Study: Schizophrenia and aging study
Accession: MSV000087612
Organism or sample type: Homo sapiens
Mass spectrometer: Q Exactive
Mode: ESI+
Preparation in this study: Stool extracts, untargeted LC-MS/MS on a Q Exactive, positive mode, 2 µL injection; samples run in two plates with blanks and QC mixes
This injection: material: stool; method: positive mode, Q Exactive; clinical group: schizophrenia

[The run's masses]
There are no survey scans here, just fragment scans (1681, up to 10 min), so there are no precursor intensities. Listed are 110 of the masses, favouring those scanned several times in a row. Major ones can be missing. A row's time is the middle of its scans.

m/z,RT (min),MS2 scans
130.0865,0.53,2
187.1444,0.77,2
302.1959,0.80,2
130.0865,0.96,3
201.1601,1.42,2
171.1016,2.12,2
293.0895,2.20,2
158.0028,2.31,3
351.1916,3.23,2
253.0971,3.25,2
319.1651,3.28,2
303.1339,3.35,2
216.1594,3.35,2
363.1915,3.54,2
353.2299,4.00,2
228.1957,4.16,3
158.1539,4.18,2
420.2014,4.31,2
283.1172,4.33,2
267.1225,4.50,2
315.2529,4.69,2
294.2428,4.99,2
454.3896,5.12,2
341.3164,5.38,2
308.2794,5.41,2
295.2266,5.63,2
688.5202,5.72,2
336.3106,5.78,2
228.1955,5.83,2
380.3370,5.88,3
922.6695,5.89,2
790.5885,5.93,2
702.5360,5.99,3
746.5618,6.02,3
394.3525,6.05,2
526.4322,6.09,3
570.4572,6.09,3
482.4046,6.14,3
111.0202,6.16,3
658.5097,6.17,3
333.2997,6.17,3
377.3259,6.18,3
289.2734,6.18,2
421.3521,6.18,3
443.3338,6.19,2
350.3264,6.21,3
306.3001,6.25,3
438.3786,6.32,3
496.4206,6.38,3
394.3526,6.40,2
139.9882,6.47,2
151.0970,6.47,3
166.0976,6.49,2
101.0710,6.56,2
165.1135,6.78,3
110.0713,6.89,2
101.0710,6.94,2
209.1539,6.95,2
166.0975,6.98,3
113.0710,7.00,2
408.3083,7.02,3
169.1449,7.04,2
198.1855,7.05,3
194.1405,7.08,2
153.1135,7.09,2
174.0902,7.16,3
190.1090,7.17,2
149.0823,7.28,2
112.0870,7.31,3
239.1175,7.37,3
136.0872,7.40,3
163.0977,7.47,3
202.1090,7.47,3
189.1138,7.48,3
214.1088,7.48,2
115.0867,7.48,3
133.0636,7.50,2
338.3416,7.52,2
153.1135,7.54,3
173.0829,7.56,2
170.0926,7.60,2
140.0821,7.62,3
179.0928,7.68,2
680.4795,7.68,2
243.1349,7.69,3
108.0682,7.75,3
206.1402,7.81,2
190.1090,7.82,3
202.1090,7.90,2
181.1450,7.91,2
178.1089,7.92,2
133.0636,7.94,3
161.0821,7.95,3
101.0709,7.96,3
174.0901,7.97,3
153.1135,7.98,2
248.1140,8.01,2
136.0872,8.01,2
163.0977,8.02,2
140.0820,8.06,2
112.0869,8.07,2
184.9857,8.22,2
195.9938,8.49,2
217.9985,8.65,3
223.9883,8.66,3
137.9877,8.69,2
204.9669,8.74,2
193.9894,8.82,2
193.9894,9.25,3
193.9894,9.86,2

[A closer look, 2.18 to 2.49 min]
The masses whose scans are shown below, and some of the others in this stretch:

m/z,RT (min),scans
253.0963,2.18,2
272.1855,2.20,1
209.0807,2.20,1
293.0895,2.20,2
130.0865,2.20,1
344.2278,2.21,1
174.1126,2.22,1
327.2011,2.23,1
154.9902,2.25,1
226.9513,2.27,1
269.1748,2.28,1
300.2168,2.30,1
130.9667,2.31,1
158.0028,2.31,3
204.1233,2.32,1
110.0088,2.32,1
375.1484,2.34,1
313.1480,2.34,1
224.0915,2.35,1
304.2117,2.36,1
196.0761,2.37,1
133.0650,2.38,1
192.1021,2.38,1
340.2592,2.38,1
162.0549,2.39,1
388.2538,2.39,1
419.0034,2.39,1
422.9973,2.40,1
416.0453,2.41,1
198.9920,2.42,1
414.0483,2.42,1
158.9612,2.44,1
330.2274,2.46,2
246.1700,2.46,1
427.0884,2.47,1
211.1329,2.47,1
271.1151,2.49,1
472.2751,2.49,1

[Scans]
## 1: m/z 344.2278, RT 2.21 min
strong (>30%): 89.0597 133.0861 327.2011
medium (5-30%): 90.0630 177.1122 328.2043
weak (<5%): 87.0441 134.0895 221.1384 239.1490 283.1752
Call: [M+NH4]+ of C14H30O8: heptaethylene glycol, OCCOCCOCCOCCOCCOCCOCCO. Likely class: Organooxygen compounds.
Possible structures for C14H30O8 [M+NH4]+ (probability):
heptaethylene glycol, OCCOCCOCCOCCOCCOCCOCCO (96%)
something else (4%)
Annotated peaks:
89.0597: C4H9O2+ (*CCOCCO)
133.0861: C6H13O3+ (*CCOCCOCCO)
177.1122: C8H17O4+ (*CCOCCOCCOCCO)
283.1752: C12H27O7+ (*OCCOCCOCCOCCOCCOCCO)
327.2011: C14H31O8+ loss of NH3

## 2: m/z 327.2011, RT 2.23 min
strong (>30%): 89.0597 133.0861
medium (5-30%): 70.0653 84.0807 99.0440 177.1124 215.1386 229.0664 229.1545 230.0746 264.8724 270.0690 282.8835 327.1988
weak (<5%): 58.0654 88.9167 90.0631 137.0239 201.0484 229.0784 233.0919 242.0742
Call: Comes out with scan 1, and together they fit one molecule, C14H30O8, as [M+NH4]+ there and [M+H]+ here. From this scan alone: By mass alone: 133.0861 C6H13O3+, 99.0440 C5H7O2+, 89.0597 C4H9O2+, 84.0807 C5H10N+, 70.0653 C4H8N+.

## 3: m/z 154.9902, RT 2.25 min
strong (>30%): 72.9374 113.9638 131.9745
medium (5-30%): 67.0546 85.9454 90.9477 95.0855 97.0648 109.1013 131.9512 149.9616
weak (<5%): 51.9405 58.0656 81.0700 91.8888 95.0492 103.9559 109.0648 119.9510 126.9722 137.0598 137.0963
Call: Reads as inorganic or metal-containing ion.

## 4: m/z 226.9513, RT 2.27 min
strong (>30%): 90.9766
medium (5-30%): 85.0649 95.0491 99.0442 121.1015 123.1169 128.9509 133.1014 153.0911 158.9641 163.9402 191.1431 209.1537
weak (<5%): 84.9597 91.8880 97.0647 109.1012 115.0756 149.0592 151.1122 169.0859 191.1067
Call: Reads as salt cluster ion. This scan alone may not settle the call.

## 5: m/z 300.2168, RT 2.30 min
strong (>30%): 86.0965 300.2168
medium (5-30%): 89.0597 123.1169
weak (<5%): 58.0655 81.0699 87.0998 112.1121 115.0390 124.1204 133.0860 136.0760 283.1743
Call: Ion C16H30NO4+, likely [M+H]+ of C16H29NO4; structure open.
Possible structures for C16H29NO4 [M+H]+ (probability):
CCN1C(C)(C)CC(OC(=O)CCC(=O)OC)CC1(C)C (31%)
CCN1C(C)(C)CC(OC(=O)CCCC(=O)O)CC1(C)C (in silico) (10%)
something else (59%)
Annotated peaks:
81.0699: C6H9+
86.0965: C5H12N+
123.1169: C9H15+
300.2168: C16H30NO4+ (precursor)

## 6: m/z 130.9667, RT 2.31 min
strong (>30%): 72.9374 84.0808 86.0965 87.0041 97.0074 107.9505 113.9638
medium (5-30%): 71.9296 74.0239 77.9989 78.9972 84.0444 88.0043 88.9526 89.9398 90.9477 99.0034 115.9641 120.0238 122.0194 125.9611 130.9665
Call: Probably not a sample metabolite as such: iron adduct ion, FeC2H5NO2+.

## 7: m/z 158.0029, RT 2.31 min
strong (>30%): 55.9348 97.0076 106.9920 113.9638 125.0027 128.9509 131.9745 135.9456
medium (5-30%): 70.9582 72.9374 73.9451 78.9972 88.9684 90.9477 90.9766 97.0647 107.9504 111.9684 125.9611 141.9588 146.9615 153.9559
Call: Probably not a sample metabolite as such: iron adduct ion, FeC5H10O2+. This scan alone may not settle the call.

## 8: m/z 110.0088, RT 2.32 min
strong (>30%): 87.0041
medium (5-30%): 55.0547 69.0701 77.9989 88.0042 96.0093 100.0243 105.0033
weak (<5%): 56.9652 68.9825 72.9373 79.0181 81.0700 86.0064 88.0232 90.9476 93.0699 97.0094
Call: Probably not a sample metabolite as such: magnesium adduct ion, MgC3H4NO2+.

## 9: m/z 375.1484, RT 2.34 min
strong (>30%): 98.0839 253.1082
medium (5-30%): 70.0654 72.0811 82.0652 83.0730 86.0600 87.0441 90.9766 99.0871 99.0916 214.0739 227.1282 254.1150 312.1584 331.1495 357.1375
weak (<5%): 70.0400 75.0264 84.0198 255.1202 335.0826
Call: Formula candidates: C18H23N4O3S+ 0.63. If right, neutral C18H22N4O3S, [M+H]+. Under C18H23N4O3S+: assigned ions: 357.1375 C18H21N4O2S+, 253.1082 C14H13N4O+, 99.0916 C5H11N2+, 87.0441 C4H7O2+, 86.0600 C4H8NO+, 82.0652 C5H8N+, 75.0264 C3H7S+, 72.0811 C4H10N+, 70.0654 C4H8N+.

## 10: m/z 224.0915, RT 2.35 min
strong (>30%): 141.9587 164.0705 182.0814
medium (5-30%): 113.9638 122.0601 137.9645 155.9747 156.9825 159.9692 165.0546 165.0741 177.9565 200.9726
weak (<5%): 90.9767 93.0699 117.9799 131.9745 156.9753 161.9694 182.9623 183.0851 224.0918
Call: Ion C11H14NO4+, likely [M+H]+ of C11H13NO4; structure open. This scan alone may not settle the call.
Annotated peaks:
93.0699: C7H9+
122.0601: C7H8NO+
164.0705: C9H10NO2+ loss of C2H4O2
165.0546: C9H9O3+ loss of C2H5NO
182.0814: C9H12NO3+ loss of C2H2O
224.0918: C11H14NO4+ (precursor)

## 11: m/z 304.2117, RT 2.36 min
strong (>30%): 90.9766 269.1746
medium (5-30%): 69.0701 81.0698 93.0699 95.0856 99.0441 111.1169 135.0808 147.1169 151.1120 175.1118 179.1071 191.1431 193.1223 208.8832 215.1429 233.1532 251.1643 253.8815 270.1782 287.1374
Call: Ion C15H30NO5+, likely [M+NH4]+ of C15H26O5; structure open.
Annotated peaks:
69.0701: C5H9+
81.0698: C6H9+
93.0699: C7H9+
95.0856: C7H11+
99.0441: C5H7O2+
111.1169: C8H15+
135.0808: C9H11O+
147.1169: C11H15+
151.1120: C10H15O+
175.1118: C12H15O+
191.1431: C13H19O+
193.1223: C12H17O2+
215.1429: C15H19O+
233.1532: C15H21O2+
251.1643: C15H23O3+ loss of 2 H2O + NH3
269.1746: C15H25O4+ loss of H2O + NH3

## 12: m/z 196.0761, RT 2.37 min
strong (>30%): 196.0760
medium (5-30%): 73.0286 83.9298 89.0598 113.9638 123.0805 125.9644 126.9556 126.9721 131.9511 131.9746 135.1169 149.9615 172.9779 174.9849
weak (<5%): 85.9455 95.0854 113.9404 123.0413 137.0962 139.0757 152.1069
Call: By mass alone: 89.0598 C4H9O2+, 73.0286 C3H5O2+.

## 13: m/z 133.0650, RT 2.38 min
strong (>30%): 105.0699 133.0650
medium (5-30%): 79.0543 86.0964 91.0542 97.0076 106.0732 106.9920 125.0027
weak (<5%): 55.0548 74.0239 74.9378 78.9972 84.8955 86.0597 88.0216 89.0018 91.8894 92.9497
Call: Mass differences fit CO to 105.0699. By mass alone: 105.0699 C8H9+, 91.0542 C7H7+, 86.0964 C5H12N+, 79.0543 C6H7+.

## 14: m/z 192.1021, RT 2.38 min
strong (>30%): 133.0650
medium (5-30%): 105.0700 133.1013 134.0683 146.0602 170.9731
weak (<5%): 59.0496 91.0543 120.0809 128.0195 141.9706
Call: Best ion formula, uncertain: C11H14NO2+.
Annotated peaks:
59.0496: C3H7O+
105.0700: C8H9+ loss of C3H5NO2
133.0650: C9H9O+ loss of C2H5NO
133.1013: C10H13+ loss of CHNO2
146.0602: C9H8NO+ loss of C2H6O

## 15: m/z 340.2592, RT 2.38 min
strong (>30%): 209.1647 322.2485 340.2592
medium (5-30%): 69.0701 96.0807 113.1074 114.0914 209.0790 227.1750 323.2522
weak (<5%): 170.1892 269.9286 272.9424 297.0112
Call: Likely O=C1CCCCCNC(=O)CCCCCNC(=O)CCCCCN1 (C18H33N3O3, [M+H]+).
Possible structures for C18H33N3O3 [M+H]+ (probability):
O=C1CCCCCNC(=O)CCCCCNC(=O)CCCCCN1 (73%)
something else (27%)
Annotated peaks:
69.0701: C5H9+
96.0807: C6H10N+
113.1074: C6H13N2+
114.0914: C6H12NO+
209.1647: C12H21N2O+
227.1750: C12H23N2O2+
322.2485: C18H32N3O2+ loss of H2O
340.2592: C18H34N3O3+ (precursor)

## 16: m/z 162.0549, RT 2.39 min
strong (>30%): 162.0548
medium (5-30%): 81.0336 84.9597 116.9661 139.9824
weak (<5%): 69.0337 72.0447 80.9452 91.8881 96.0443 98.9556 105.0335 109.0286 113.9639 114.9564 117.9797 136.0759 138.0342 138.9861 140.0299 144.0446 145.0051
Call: Best ion formula, uncertain: C9H8NO2+.

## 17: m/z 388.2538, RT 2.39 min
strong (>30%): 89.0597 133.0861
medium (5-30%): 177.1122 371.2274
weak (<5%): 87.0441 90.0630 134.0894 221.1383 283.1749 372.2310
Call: Likely Octaethylene glycol, OCCOCCOCCOCCOCCOCCOCCOCCO (C16H34O9, [M+NH4]+).
Possible structures for C16H34O9 [M+NH4]+ (probability):
Octaethylene glycol, OCCOCCOCCOCCOCCOCCOCCOCCO (90%)
something else (10%)
Annotated peaks:
87.0441: C4H7O2+
89.0597: C4H9O2+ (*CCOCCO)
133.0861: C6H13O3+ (*CCOCCOCCO)
177.1122: C8H17O4+ (*CCOCCOCCOCCO)
371.2274: C16H35O9+ loss of NH3

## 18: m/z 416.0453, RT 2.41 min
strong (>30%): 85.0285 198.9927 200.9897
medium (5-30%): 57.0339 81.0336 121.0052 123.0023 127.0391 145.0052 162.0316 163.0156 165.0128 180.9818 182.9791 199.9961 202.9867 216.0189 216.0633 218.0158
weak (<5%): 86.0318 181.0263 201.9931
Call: Best ion formula, uncertain: C12H23Cl3NO8+. What was isolated is the M+2 isotope of that ion.

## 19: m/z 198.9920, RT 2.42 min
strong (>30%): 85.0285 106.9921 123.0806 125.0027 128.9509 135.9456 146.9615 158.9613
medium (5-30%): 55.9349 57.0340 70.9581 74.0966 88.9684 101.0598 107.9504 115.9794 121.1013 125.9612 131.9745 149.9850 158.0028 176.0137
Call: Best ion formula, uncertain: C10H5ClNaO+. This ion alone may not settle the call. Some main peaks are unassigned, so the spectrum may be mixed.

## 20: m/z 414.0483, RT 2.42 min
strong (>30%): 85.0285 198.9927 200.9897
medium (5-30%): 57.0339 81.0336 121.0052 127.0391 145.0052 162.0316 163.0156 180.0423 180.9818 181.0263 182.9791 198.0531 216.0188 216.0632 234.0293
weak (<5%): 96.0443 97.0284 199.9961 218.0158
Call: Likely Sucralose, OCC1OC(OC2(CCl)OC(CCl)C(O)C2O)C(O)C(O)C1Cl or a close isomer (C12H19Cl3O8, [M+NH4]+).
Possible structures for C12H19Cl3O8 [M+NH4]+ (probability):
Sucralose, OCC1OC(OC2(CCl)OC(CCl)C(O)C2O)C(O)C(O)C1Cl (46%)
OCC1OC(CCl)(OC2OC(CCl)C(Cl)C(O)C2O)C(O)C1O (8%)
OC1C(CCl)OC(OC2(CCl)OC(CCl)C(O)C2O)C(O)C1O (6%)
OCC1(OC2OC(CCl)C(Cl)C(O)C2O)OC(CCl)C(O)C1O (5%)
something else (35%)
Annotated peaks:
57.0339: C3H5O+
81.0336: C5H5O+
85.0285: C4H5O2+
97.0284: C5H5O2+
121.0052: C4H6ClO2+
127.0391: C6H7O3+
145.0052: C6H6ClO2+
162.0316: C6H9ClNO2+
163.0156: C6H8ClO3+
180.0423: C6H11ClNO3+
180.9818: C6H7Cl2O2+
181.0263: C6H10ClO4+
198.0531: C6H13ClNO4+
198.9927: C6H9Cl2O3+
216.0188: C6H12Cl2NO3+
216.0632: C6H15ClNO5+
234.0293: C6H14Cl2NO4+

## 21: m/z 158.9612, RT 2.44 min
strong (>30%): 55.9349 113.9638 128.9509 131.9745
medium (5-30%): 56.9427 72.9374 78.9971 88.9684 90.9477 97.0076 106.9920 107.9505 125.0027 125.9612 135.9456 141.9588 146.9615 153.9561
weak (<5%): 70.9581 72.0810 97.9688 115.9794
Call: Reads as inorganic or metal-containing ion.

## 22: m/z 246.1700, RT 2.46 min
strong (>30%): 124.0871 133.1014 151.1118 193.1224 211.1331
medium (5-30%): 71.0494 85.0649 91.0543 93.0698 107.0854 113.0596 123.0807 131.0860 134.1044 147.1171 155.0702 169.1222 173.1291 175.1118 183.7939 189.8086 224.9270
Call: Ion C12H24NO4+, likely [M+NH4]+ of C12H20O4; structure open.
Possible structures for C12H20O4 [M+NH4]+ (probability):
11-hydroxy-9,10-dihydrojasmonic acid, CC(O)CCCC1C(=O)CCC1CC(=O)O (18%)
12-hydroxy-9,10-dihydrojasmonic acid, O=C(O)CC1CCC(=O)C1CCCCCO (3%)
something else (79%)
Annotated peaks:
71.0494: C4H7O+
85.0649: C5H9O+
91.0543: C7H7+
93.0698: C7H9+
107.0854: C8H11+
113.0596: C6H9O2+
123.0807: C8H11O+
131.0860: C10H11+
133.1014: C10H13+
147.1171: C11H15+
151.1118: C10H15O+
169.1222: C10H17O2+ loss of C2H7NO2
175.1118: C12H15O+
193.1224: C12H17O2+ loss of 2 H2O + NH3
211.1331: C12H19O3+ loss of H2O + NH3

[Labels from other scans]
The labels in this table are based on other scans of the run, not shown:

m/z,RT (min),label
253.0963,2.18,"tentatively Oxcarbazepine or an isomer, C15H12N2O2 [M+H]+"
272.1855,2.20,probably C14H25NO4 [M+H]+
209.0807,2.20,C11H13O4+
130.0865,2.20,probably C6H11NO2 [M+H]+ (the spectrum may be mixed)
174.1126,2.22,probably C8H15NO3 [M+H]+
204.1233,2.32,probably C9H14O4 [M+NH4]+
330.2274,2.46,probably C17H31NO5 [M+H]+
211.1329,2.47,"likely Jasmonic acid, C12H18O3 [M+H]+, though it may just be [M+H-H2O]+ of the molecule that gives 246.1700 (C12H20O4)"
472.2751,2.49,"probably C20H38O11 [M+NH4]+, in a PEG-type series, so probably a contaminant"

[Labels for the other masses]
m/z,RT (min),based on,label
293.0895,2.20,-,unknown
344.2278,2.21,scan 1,"heptaethylene glycol, C14H30O8 [M+NH4]+, usually a lab contaminant"
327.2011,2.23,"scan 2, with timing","probably [M+H]+ of the molecule that gives 344.2278 (heptaethylene glycol), usually a lab contaminant"
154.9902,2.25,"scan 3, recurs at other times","probably an inorganic or metal-containing ion (perhaps background, or a peak's tail)"
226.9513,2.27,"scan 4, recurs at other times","probably a salt cluster ion (perhaps background, or a peak's tail)"
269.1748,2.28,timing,probably [M+H-H2O]+ of the molecule that gives 304.2117 (C15H26O5)
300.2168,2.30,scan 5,probably C16H29NO4 [M+H]+
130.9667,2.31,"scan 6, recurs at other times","probably an iron adduct ion (perhaps background, or a peak's tail)"
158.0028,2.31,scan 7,probably an iron adduct ion
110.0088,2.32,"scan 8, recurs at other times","probably a magnesium adduct ion (perhaps background, or a peak's tail)"
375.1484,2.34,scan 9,unknown
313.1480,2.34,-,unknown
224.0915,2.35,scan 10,probably C11H13NO4 [M+H]+
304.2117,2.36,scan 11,probably C15H26O5 [M+NH4]+
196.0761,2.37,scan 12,unknown
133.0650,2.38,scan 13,unknown
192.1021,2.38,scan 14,tentatively C11H14NO2+
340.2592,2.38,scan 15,"likely O=C1CCCCCNC(=O)CCCCCNC(=O)CCCCCN1, C18H33N3O3 [M+H]+, usually a lab contaminant"
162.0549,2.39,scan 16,tentatively C9H8NO2+
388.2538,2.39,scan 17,"likely Octaethylene glycol, C16H34O9 [M+NH4]+, usually a lab contaminant"
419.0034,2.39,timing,probably [M+Na]+ of the molecule that gives 414.0483 (likely Sucralose or an isomer)
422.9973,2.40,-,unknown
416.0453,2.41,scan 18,perhaps an isotope peak of C12H23Cl3NO8+
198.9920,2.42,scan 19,tentatively C10H5ClNaO+ (the spectrum may be mixed)
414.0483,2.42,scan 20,"likely Sucralose or an isomer, C12H19Cl3O8 [M+NH4]+"
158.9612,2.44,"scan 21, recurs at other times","probably an inorganic or metal-containing ion (perhaps background, or a peak's tail)"
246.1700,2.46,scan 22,probably C12H20O4 [M+NH4]+
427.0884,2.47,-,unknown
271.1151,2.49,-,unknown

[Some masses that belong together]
- At 2.21 min, 2 masses probably come from one molecule, heptaethylene glycol (C14H30O8), usually a lab contaminant: 344.2278 [M+NH4]+ and 327.2011 [M+H]+.
- At 2.36 min, 2 masses probably come from one molecule, C15H26O5: 304.2117 [M+NH4]+ and 269.1748 [M+H-H2O]+.
- At 2.42 min, 2 masses probably come from one molecule, likely Sucralose or an isomer (C12H19Cl3O8): 414.0483 [M+NH4]+ and 419.0034 [M+Na]+.